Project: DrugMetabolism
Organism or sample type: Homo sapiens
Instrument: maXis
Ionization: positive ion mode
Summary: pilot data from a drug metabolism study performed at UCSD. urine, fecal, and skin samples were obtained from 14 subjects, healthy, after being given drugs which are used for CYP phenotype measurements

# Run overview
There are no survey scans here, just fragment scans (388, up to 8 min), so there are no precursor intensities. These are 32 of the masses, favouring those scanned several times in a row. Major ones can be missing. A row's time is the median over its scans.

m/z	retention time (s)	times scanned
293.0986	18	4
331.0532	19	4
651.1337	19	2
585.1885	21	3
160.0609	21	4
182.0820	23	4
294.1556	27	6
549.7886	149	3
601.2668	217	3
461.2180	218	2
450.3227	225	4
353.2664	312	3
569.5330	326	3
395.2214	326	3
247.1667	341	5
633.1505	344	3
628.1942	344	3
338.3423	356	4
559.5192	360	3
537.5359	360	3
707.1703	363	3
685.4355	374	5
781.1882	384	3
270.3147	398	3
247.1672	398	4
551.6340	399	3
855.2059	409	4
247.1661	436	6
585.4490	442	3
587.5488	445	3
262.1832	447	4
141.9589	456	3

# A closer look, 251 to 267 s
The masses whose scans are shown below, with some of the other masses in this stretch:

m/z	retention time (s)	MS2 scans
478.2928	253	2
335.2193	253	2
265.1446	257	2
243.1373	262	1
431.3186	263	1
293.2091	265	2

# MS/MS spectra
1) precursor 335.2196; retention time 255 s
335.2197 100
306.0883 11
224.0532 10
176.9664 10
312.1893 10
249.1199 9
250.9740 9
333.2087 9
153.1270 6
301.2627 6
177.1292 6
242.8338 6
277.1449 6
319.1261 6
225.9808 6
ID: Best ion formula, uncertain: C18H32NaO4+. A better scan would help confirm this.

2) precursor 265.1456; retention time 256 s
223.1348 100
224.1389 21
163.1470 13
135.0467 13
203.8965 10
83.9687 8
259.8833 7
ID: The ion is C15H21O4+. A better scan would help confirm this.

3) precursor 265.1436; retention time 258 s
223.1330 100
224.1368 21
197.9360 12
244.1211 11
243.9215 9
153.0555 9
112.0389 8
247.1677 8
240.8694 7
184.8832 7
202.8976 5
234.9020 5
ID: Best ion formula, uncertain: C15H21O4+. Confidence 0.68.
Annotated peaks: 223.1330 = C13H19O3+ | 153.0555 = C8H9O3+

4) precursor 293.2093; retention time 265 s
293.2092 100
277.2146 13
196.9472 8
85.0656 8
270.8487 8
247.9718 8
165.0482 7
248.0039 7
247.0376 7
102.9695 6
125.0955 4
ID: Best ion formula, uncertain: C18H29O3+. A better scan would help confirm this.

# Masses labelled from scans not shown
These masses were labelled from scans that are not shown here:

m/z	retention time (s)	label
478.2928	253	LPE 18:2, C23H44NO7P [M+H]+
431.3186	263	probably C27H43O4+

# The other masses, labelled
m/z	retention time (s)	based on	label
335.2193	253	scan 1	tentatively C18H32NaO4+
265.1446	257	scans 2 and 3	probably C15H21O4+
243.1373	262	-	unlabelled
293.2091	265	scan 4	tentatively C18H29O3+